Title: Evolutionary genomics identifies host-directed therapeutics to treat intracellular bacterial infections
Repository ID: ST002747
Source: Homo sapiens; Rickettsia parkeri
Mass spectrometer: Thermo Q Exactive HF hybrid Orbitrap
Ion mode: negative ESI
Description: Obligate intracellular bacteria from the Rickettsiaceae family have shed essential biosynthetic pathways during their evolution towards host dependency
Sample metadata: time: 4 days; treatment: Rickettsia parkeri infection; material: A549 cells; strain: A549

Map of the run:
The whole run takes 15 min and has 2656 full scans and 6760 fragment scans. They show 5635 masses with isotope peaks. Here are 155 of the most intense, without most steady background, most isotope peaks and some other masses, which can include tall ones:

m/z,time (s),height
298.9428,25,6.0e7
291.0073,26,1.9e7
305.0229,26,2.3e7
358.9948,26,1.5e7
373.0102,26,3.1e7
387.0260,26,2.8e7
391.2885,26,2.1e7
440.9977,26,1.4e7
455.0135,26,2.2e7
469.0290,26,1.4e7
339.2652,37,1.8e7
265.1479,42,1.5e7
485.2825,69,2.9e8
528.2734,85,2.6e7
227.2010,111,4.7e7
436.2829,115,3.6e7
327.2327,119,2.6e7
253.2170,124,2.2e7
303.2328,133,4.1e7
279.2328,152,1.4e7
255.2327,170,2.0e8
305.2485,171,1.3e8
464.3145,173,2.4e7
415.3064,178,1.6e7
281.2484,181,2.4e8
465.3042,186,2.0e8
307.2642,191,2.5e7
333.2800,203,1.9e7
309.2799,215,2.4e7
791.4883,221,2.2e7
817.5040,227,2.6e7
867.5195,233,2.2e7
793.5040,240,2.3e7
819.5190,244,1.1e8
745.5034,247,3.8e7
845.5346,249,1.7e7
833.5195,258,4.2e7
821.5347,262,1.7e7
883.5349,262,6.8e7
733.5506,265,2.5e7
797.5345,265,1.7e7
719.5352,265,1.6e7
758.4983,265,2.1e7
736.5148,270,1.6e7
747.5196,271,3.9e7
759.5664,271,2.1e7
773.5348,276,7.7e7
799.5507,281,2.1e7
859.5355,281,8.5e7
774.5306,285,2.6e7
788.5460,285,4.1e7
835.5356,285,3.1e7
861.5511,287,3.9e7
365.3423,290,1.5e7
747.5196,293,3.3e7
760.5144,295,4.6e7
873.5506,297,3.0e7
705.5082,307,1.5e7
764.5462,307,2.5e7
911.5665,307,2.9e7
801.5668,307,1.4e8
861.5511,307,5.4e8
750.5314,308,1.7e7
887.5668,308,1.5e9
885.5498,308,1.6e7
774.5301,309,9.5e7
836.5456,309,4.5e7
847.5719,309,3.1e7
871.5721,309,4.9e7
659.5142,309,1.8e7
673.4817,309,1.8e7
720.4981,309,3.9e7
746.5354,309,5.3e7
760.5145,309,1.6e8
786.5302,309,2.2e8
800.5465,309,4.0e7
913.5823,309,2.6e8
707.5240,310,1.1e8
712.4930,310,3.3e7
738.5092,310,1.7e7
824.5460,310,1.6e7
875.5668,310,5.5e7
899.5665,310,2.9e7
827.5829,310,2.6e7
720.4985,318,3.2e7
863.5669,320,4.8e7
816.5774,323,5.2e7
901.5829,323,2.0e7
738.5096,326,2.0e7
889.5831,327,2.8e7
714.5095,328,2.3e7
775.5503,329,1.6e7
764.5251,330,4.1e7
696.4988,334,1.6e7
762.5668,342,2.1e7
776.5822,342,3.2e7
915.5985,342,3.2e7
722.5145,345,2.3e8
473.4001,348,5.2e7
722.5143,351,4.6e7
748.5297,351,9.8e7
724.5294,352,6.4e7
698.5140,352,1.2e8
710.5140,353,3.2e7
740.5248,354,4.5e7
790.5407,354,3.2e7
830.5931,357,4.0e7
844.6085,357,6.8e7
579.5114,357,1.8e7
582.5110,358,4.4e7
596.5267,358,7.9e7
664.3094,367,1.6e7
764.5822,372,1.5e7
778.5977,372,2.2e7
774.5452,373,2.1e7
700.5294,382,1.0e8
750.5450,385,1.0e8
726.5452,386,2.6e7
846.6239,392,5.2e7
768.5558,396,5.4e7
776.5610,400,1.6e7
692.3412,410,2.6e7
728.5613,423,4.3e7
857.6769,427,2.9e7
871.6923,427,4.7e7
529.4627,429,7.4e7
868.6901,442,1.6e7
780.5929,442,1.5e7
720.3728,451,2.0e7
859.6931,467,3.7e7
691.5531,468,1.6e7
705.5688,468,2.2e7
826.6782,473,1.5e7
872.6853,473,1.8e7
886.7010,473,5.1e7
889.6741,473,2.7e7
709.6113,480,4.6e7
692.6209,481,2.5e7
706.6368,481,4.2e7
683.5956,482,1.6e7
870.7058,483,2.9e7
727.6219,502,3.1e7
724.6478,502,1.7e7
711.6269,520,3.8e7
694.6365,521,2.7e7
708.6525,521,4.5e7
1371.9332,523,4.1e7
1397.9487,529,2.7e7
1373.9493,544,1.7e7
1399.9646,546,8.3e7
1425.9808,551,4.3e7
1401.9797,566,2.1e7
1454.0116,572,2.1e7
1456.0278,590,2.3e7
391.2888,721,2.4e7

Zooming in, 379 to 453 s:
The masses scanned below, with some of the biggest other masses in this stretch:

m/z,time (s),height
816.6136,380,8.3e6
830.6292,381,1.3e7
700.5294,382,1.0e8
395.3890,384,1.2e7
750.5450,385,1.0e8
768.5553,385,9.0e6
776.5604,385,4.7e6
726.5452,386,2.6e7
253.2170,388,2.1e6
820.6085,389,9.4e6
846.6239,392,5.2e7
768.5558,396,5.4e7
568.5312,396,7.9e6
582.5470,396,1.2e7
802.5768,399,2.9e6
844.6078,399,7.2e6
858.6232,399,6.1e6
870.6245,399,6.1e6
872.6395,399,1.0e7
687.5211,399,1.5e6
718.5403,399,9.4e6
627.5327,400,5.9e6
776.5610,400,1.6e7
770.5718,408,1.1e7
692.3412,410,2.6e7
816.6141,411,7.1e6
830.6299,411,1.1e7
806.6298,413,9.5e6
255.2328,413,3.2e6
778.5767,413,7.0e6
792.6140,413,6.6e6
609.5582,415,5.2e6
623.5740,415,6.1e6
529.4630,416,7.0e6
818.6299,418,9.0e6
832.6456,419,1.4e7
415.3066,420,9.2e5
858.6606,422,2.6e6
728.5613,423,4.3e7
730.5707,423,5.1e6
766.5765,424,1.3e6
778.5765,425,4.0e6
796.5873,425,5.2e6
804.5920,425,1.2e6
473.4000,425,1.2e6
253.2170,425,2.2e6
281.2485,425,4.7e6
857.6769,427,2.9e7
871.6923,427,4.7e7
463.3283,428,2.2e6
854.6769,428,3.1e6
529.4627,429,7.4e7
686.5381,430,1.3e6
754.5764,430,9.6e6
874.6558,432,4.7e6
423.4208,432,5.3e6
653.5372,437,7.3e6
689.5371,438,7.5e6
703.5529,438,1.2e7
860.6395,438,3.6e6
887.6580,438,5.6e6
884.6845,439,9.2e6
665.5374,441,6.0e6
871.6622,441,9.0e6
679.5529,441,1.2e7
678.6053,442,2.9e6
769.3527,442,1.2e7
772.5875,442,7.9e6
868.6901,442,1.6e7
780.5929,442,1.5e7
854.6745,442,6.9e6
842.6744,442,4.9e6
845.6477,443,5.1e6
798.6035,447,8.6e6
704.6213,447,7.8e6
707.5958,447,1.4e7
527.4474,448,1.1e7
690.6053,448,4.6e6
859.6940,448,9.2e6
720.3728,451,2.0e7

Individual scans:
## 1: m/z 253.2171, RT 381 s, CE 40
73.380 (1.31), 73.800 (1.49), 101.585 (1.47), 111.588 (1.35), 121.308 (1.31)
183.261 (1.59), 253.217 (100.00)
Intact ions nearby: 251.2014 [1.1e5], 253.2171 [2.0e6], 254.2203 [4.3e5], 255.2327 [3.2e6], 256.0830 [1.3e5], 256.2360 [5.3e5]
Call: Best ion formula, uncertain: C16H29O2-. This scan alone may not settle the call.

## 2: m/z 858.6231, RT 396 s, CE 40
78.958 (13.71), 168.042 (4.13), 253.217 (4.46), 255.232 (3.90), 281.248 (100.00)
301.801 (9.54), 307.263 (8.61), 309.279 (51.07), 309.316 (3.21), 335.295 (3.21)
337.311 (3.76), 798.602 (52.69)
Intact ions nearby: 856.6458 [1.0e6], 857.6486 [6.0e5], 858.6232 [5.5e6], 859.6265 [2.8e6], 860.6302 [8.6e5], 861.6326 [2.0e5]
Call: Level 3: PC 18:1_20:1 | C46H88NO8P | [M+HCOO]-. Double-bond positions are not determined.

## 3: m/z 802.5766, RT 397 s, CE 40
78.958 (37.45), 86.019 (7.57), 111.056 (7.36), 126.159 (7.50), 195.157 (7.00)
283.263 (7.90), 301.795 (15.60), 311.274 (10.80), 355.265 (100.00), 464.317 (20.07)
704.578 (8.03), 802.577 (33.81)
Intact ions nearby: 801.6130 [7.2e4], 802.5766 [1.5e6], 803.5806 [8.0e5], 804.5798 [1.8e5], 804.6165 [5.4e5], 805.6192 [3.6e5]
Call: Ion C47H81NO7P-, likely [M-H]- of C47H82NO7P; structure open. Class: Glycerophospholipids.

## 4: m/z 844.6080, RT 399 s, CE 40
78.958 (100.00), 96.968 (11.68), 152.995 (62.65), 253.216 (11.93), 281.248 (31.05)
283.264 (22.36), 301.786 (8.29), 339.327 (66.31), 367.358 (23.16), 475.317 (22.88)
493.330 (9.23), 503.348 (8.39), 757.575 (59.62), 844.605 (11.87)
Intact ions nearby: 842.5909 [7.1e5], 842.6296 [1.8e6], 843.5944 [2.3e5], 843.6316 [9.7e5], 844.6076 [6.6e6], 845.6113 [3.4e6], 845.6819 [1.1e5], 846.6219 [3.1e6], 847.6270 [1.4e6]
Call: Fragments are those of a phosphatidylserine. Mass fits PS 40:1, C46H88NO10P, as [M-H]-.

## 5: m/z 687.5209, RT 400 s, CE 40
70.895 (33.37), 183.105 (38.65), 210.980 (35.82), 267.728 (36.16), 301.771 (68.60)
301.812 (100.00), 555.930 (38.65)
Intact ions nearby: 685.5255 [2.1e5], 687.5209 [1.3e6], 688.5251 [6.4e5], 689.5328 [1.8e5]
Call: Likely inorganic or metal-containing ion.

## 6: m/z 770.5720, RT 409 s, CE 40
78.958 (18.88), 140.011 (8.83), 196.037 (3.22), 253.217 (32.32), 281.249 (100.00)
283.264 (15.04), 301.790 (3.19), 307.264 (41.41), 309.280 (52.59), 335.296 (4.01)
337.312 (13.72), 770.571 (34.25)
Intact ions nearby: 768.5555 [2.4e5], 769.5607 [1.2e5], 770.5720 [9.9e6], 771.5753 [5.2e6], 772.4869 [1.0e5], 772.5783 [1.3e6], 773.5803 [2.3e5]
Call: Lipid: PE 18:1_20:1 (C43H82NO8P, [M-H]-).

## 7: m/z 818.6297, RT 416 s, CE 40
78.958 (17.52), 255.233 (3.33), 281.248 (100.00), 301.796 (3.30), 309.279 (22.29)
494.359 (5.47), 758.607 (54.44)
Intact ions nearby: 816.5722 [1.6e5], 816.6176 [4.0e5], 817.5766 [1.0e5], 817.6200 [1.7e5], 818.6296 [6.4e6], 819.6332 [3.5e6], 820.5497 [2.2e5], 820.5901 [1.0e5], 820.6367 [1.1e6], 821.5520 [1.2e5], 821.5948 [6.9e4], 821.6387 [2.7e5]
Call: A weak lead: PC O-36:1, C44H88NO7P, [M+HCOO]-.

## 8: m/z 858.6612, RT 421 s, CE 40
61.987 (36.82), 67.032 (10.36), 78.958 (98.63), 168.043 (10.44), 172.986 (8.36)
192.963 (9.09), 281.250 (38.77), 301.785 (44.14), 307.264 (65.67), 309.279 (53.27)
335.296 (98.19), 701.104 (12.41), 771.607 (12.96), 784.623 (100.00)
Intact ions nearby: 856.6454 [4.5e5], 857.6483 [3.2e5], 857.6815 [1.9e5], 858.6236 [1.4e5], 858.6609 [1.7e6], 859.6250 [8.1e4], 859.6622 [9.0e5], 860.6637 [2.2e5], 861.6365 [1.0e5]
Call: Ion formula C48H93NO9P-; adduct and structure open. Class: Glycerophospholipids.

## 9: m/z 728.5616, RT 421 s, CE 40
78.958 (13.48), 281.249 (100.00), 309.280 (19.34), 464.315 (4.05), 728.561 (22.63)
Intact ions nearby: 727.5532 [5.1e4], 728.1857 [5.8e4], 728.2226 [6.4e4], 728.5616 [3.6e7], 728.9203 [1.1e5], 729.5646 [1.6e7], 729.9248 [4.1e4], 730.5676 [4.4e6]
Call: Ion C41H79NO7P-, likely [M-H]- of C41H80NO7P; structure open. Class: Glycerophospholipids.

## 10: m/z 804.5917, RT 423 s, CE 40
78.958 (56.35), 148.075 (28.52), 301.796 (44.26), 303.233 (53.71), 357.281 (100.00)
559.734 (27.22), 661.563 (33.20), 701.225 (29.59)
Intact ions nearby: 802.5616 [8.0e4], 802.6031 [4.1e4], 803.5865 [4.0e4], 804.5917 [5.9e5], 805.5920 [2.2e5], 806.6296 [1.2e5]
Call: Likely the lipid PE O-42:6 (C47H84NO7P, [M-H]-). This scan alone may not settle the call.

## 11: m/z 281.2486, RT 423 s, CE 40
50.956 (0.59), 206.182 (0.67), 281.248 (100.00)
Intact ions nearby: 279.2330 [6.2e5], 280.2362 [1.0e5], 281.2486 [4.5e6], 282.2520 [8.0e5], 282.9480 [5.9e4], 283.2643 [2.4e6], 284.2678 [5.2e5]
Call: Best ion formula, uncertain: C18H33O2-. This scan alone may not settle the call.

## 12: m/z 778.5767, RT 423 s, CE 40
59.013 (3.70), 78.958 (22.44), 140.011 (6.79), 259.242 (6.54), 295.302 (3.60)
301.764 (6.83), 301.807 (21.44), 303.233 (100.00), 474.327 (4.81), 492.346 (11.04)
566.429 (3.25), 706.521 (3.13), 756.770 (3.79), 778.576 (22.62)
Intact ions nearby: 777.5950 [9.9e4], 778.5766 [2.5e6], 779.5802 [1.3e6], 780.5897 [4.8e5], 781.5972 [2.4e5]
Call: Likely the lipid PE 40:3 (C45H84NO8P, [M-H-H2O]-). Another ion of the same compound would help confirm this.

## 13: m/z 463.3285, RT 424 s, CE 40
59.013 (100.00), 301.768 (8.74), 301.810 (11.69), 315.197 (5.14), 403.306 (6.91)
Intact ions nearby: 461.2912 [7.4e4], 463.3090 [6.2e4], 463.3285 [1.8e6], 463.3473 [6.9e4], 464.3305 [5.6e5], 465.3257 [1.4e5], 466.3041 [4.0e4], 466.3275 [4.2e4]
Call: Best ion formula, uncertain: C24H47O8-. This scan alone may not settle the call.

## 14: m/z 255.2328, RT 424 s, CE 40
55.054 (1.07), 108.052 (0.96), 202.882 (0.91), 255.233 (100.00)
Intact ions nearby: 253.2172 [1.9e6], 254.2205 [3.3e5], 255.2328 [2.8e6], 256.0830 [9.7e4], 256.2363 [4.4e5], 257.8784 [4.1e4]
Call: Best ion formula, uncertain: C16H31O2-. Possibly formed in the source.

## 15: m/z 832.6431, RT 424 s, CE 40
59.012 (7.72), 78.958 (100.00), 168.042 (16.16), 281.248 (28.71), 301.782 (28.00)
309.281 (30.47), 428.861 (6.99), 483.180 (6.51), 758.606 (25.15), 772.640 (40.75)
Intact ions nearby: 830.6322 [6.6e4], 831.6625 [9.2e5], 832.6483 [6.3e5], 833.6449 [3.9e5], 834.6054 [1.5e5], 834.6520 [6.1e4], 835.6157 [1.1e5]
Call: Appears at about the same time as scan 7, and the two masses fit one molecule, C44H88NO7P, as [M+HCOO]- there and [M+CH3COO]- here. The ion is then C46H91NO9P-.

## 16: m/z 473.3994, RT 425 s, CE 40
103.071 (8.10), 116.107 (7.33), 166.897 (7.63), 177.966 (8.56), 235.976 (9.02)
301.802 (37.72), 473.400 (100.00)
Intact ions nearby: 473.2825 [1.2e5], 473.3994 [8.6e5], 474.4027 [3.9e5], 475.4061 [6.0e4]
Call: Best ion formula, uncertain: C31H53O3-. This scan alone may not settle the call.

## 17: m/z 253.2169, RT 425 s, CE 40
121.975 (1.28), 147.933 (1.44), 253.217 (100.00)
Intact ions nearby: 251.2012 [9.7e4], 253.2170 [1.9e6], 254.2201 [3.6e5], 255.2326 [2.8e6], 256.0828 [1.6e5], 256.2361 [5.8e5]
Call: Best ion formula, uncertain: C16H29O2-. This scan alone may not settle the call.

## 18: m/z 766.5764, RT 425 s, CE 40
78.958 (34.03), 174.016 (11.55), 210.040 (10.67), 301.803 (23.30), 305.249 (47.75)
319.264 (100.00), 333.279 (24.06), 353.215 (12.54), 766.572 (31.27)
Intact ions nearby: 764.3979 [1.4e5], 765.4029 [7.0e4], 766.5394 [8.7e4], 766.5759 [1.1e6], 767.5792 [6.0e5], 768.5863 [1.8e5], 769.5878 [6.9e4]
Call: Ion C44H81NO7P-, likely [M-H]- of C44H82NO7P; structure open. Class: Glycerophospholipids.

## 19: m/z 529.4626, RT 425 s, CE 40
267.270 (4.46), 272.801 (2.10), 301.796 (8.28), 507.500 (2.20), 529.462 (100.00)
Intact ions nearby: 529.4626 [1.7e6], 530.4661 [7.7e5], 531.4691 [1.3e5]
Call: Best ion formula, uncertain: C35H61O3-. This scan alone may not settle the call.

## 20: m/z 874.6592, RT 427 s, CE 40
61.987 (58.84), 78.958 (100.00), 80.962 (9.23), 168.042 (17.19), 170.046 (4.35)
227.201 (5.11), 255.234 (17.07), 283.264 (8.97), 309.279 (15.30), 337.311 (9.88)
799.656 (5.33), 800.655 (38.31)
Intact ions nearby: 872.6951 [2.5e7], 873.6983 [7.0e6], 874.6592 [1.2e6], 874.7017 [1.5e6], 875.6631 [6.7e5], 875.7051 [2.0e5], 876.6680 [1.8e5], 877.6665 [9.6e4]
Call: Ion formula C48H93NO10P-; adduct and structure open. This scan alone may not settle the call. The spectrum may be mixed.

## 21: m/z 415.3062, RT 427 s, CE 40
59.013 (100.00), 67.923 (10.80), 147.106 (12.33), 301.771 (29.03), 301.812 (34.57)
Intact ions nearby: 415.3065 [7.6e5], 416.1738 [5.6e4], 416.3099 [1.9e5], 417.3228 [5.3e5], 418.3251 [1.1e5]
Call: Best ion formula, uncertain: C23H43O6-. This scan alone may not settle the call.

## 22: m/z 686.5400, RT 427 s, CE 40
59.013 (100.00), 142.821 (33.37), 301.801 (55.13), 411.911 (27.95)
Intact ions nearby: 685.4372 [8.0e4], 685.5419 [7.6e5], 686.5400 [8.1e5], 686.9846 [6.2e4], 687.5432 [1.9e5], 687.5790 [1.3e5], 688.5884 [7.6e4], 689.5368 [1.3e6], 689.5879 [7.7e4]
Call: Likely inorganic or metal-containing ion.

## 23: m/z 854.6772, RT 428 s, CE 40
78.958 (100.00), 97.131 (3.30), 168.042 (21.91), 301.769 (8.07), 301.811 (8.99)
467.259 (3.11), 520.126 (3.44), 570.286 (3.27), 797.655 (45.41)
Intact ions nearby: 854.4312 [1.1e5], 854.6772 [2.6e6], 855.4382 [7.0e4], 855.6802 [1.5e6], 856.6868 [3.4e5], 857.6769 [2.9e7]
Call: Best ion formula, uncertain: C49H92NO10-. This scan alone may not settle the call. Some main peaks are unassigned, so the spectrum may be mixed.

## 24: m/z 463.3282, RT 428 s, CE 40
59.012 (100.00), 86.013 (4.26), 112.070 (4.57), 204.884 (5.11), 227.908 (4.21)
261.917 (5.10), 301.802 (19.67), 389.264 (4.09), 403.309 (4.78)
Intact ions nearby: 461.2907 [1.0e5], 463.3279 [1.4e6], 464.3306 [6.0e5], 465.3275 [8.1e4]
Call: Best ion formula, uncertain: C24H47O8-. This scan alone may not settle the call.

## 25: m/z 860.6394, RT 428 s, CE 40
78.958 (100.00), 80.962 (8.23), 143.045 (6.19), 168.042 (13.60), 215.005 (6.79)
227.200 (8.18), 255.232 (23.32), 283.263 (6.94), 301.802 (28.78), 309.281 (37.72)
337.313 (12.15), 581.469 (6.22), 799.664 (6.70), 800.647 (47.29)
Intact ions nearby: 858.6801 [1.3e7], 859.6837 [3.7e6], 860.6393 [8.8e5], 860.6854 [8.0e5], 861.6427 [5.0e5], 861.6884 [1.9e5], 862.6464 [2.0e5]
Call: Best ion formula, uncertain: C48H91ClNO9-. Another ion of the same compound would help confirm this.

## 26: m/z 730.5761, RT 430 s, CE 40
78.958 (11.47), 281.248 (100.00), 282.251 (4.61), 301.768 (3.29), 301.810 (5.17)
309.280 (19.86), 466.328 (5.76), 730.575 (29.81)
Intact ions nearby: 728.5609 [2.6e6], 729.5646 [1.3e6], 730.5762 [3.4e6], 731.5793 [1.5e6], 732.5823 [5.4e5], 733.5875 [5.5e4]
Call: Ion C41H81NO7P-, likely [M-H]- of C41H82NO7P; structure open. Class: Glycerophospholipids.

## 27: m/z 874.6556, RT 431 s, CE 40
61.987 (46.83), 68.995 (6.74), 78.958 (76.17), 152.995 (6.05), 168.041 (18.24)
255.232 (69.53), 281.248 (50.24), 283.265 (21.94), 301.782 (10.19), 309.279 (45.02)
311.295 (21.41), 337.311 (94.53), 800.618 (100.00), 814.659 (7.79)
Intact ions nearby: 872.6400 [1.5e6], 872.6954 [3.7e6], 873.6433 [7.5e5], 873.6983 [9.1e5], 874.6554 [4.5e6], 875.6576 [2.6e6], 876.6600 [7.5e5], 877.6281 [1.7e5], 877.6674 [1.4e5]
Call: phosphatidylcholine; PC 16:0_22:1; C46H90NO8P; [M+CH3COO]-. Double-bond positions are not determined.

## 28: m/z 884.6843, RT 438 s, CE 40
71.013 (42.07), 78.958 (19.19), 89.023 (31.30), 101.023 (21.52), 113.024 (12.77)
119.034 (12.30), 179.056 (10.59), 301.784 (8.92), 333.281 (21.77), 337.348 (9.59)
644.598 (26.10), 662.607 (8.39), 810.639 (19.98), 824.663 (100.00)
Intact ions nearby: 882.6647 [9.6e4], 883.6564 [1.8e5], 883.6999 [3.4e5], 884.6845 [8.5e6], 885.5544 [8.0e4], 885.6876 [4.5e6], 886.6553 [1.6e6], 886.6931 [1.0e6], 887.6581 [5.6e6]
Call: Appears at about the same time as scan 25, and the two masses fit one molecule, C48H91NO9, as [M+Cl]- there and [M+CH3COO]- here. That would make the ion C50H94NO11-.

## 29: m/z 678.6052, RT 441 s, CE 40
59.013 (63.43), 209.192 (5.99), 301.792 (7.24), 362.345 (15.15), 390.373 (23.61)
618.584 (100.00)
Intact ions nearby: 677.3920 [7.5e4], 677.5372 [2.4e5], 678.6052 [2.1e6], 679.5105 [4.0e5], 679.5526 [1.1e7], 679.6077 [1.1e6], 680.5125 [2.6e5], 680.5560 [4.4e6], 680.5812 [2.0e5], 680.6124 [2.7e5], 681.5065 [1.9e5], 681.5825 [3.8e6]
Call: Ion formula C42H80NO5-; adduct and structure open. Class: Sphingolipids.

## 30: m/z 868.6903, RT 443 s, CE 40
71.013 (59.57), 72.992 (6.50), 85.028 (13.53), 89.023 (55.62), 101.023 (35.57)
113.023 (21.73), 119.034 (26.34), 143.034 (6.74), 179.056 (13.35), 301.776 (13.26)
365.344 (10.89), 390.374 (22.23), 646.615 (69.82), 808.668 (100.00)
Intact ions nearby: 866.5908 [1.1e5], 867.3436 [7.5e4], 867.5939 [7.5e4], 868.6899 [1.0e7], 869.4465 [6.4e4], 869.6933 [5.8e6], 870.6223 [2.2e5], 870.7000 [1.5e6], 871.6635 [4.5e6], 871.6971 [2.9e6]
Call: Ion C50H94NO10-, likely [M+CH3COO]- of C48H91NO8; structure open. Class: Sphingolipids.

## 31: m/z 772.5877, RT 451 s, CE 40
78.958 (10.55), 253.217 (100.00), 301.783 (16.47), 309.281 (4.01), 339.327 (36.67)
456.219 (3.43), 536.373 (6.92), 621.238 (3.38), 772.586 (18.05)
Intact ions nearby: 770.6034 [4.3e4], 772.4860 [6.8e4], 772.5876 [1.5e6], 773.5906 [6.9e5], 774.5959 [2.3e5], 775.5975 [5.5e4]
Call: Ion C43H83NO8P-, likely [M-H]- of C43H84NO8P; structure open. Class: Glycerophospholipids.

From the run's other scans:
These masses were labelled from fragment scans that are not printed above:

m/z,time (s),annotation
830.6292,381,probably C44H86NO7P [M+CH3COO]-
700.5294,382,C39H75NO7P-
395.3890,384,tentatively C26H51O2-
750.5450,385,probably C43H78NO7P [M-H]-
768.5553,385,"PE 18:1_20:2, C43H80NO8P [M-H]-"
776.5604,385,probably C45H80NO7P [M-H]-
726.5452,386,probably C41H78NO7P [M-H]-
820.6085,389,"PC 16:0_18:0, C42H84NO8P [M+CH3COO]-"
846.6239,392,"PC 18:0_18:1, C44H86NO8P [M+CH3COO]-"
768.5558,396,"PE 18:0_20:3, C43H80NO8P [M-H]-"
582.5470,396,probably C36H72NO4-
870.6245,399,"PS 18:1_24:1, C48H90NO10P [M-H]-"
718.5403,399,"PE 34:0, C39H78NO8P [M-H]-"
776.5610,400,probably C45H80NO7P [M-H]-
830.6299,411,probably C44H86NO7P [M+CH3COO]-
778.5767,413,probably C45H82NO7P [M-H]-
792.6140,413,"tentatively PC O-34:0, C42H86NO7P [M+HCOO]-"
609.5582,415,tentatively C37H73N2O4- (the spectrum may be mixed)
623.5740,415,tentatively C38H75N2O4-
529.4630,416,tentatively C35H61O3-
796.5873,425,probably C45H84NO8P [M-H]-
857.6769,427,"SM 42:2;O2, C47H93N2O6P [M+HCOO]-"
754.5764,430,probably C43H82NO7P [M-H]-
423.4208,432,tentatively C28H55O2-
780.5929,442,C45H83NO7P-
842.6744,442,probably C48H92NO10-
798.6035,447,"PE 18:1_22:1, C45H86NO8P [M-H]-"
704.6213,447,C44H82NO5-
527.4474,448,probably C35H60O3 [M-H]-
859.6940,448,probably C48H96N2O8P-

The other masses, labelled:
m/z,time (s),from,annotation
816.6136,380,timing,probably [M+HCOO]- of the molecule that gives 830.6292 (C44H86NO7P)
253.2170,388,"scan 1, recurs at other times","tentatively C16H29O2- (perhaps background, or a peak's tail)"
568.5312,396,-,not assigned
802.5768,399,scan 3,probably C47H82NO7P [M-H]-
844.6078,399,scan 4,"PS 40:1, C46H88NO10P [M-H]-"
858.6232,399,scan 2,"PC 18:1_20:1, C46H88NO8P [M+HCOO]-"
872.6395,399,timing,probably [M+CH3COO]- of the molecule that gives 858.6232 (PC 18:1_20:1)
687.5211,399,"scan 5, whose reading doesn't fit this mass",not assigned
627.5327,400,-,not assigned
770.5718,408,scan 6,"PE 18:1_20:1, C43H82NO8P [M-H]-"
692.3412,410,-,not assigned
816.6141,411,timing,probably [M+HCOO]- of the molecule that gives 830.6299 (C44H86NO7P)
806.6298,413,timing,probably [M+CH3COO]- of the molecule that gives 792.6140 (tentatively PC O-34:0)
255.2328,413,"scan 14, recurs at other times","tentatively C16H31O2- (perhaps background, or a peak's tail)"
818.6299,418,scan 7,"tentatively PC O-36:1, C44H88NO7P [M+HCOO]-"
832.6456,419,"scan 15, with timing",probably [M+CH3COO]- of the molecule that gives 818.6299 (tentatively PC O-36:1)
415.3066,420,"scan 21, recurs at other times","tentatively C23H43O6- (perhaps background, or a peak's tail)"
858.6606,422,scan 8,C48H93NO9P-
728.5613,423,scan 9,probably C41H80NO7P [M-H]-
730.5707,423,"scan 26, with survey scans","probably an isotope peak of 728.5613, and not the ion that its scan alone suggests"
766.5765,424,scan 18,probably C44H82NO7P [M-H]-
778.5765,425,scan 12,"likely PE 40:3, C45H84NO8P [M-H-H2O]-"
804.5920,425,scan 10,"likely PE O-42:6, C47H84NO7P [M-H]-"
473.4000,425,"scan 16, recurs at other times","tentatively C31H53O3- (perhaps background, or a peak's tail)"
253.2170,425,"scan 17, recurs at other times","tentatively C16H29O2- (perhaps background, or a peak's tail)"
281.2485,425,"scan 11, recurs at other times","tentatively C18H33O2- (perhaps background, or a peak's tail)"
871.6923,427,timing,probably [M+CH3COO]- of the molecule that gives 857.6769 (SM 42:2;O2)
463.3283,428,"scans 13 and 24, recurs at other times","tentatively C24H47O8- (perhaps background, or a peak's tail)"
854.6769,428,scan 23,tentatively C49H92NO10- (the spectrum may be mixed)
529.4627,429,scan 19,tentatively C35H61O3-
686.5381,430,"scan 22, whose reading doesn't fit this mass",not assigned
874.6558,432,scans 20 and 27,"PC 16:0_22:1, C46H90NO8P [M+CH3COO]-"
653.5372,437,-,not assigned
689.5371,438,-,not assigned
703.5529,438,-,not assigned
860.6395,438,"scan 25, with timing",probably [M+Cl]- of the molecule that gives 884.6845 (C48H91NO9)
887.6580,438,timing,probably [M+NO3]- of the molecule that gives 884.6845 (C48H91NO9)
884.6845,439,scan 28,probably C48H91NO9 [M+CH3COO]-
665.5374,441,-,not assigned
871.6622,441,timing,probably [M+NO3]- of the molecule that gives 868.6901 (C48H91NO8)
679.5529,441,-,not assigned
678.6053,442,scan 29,C42H80NO5-
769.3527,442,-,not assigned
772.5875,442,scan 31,probably C43H84NO8P [M-H]-
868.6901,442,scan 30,probably C48H91NO8 [M+CH3COO]-
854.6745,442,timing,probably [M+HCOO]- of the molecule that gives 868.6901 (C48H91NO8)
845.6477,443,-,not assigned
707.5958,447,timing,probably [M+NO3]- of the molecule that gives 704.6213 (C42H79NO3)
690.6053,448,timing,probably [M+HCOO]- of the molecule that gives 704.6213 (C42H79NO3)
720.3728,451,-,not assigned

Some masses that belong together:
- At 381 s, 2 masses probably come from one molecule, C44H86NO7P: 830.6292 [M+CH3COO]- and 816.6136 [M+HCOO]-.
- At 399 s, 2 masses probably come from one molecule, PC 18:1_20:1 (C46H88NO8P): 858.6232 [M+HCOO]- and 872.6395 [M+CH3COO]-.
- At 411 s, 2 masses probably come from one molecule, C44H86NO7P: 830.6299 [M+CH3COO]- and 816.6141 [M+HCOO]-.
- At 413 s, 2 masses probably come from one molecule, tentatively PC O-34:0 (C42H86NO7P): 792.6140 [M+HCOO]- and 806.6298 [M+CH3COO]-.
- At 418 s, 2 masses probably come from one molecule, tentatively PC O-36:1 (C44H88NO7P): 818.6299 [M+HCOO]- and 832.6456 [M+CH3COO]-.
- At 427 s, 2 masses probably come from one molecule, SM 42:2;O2 (C47H93N2O6P): 857.6769 [M+HCOO]- and 871.6923 [M+CH3COO]-.
- At 439 s, 3 masses probably come from one molecule, C48H91NO9: 884.6845 [M+CH3COO]-, 860.6395 [M+Cl]- and 887.6580 [M+NO3]-.
- At 442 s, 3 masses probably come from one molecule, C48H91NO8: 868.6901 [M+CH3COO]-, 854.6745 [M+HCOO]- and 871.6622 [M+NO3]-.
- At 447 s, 3 masses probably come from one molecule, C42H79NO3: 704.6213 [M+CH3COO]-, 690.6053 [M+HCOO]- and 707.5958 [M+NO3]-.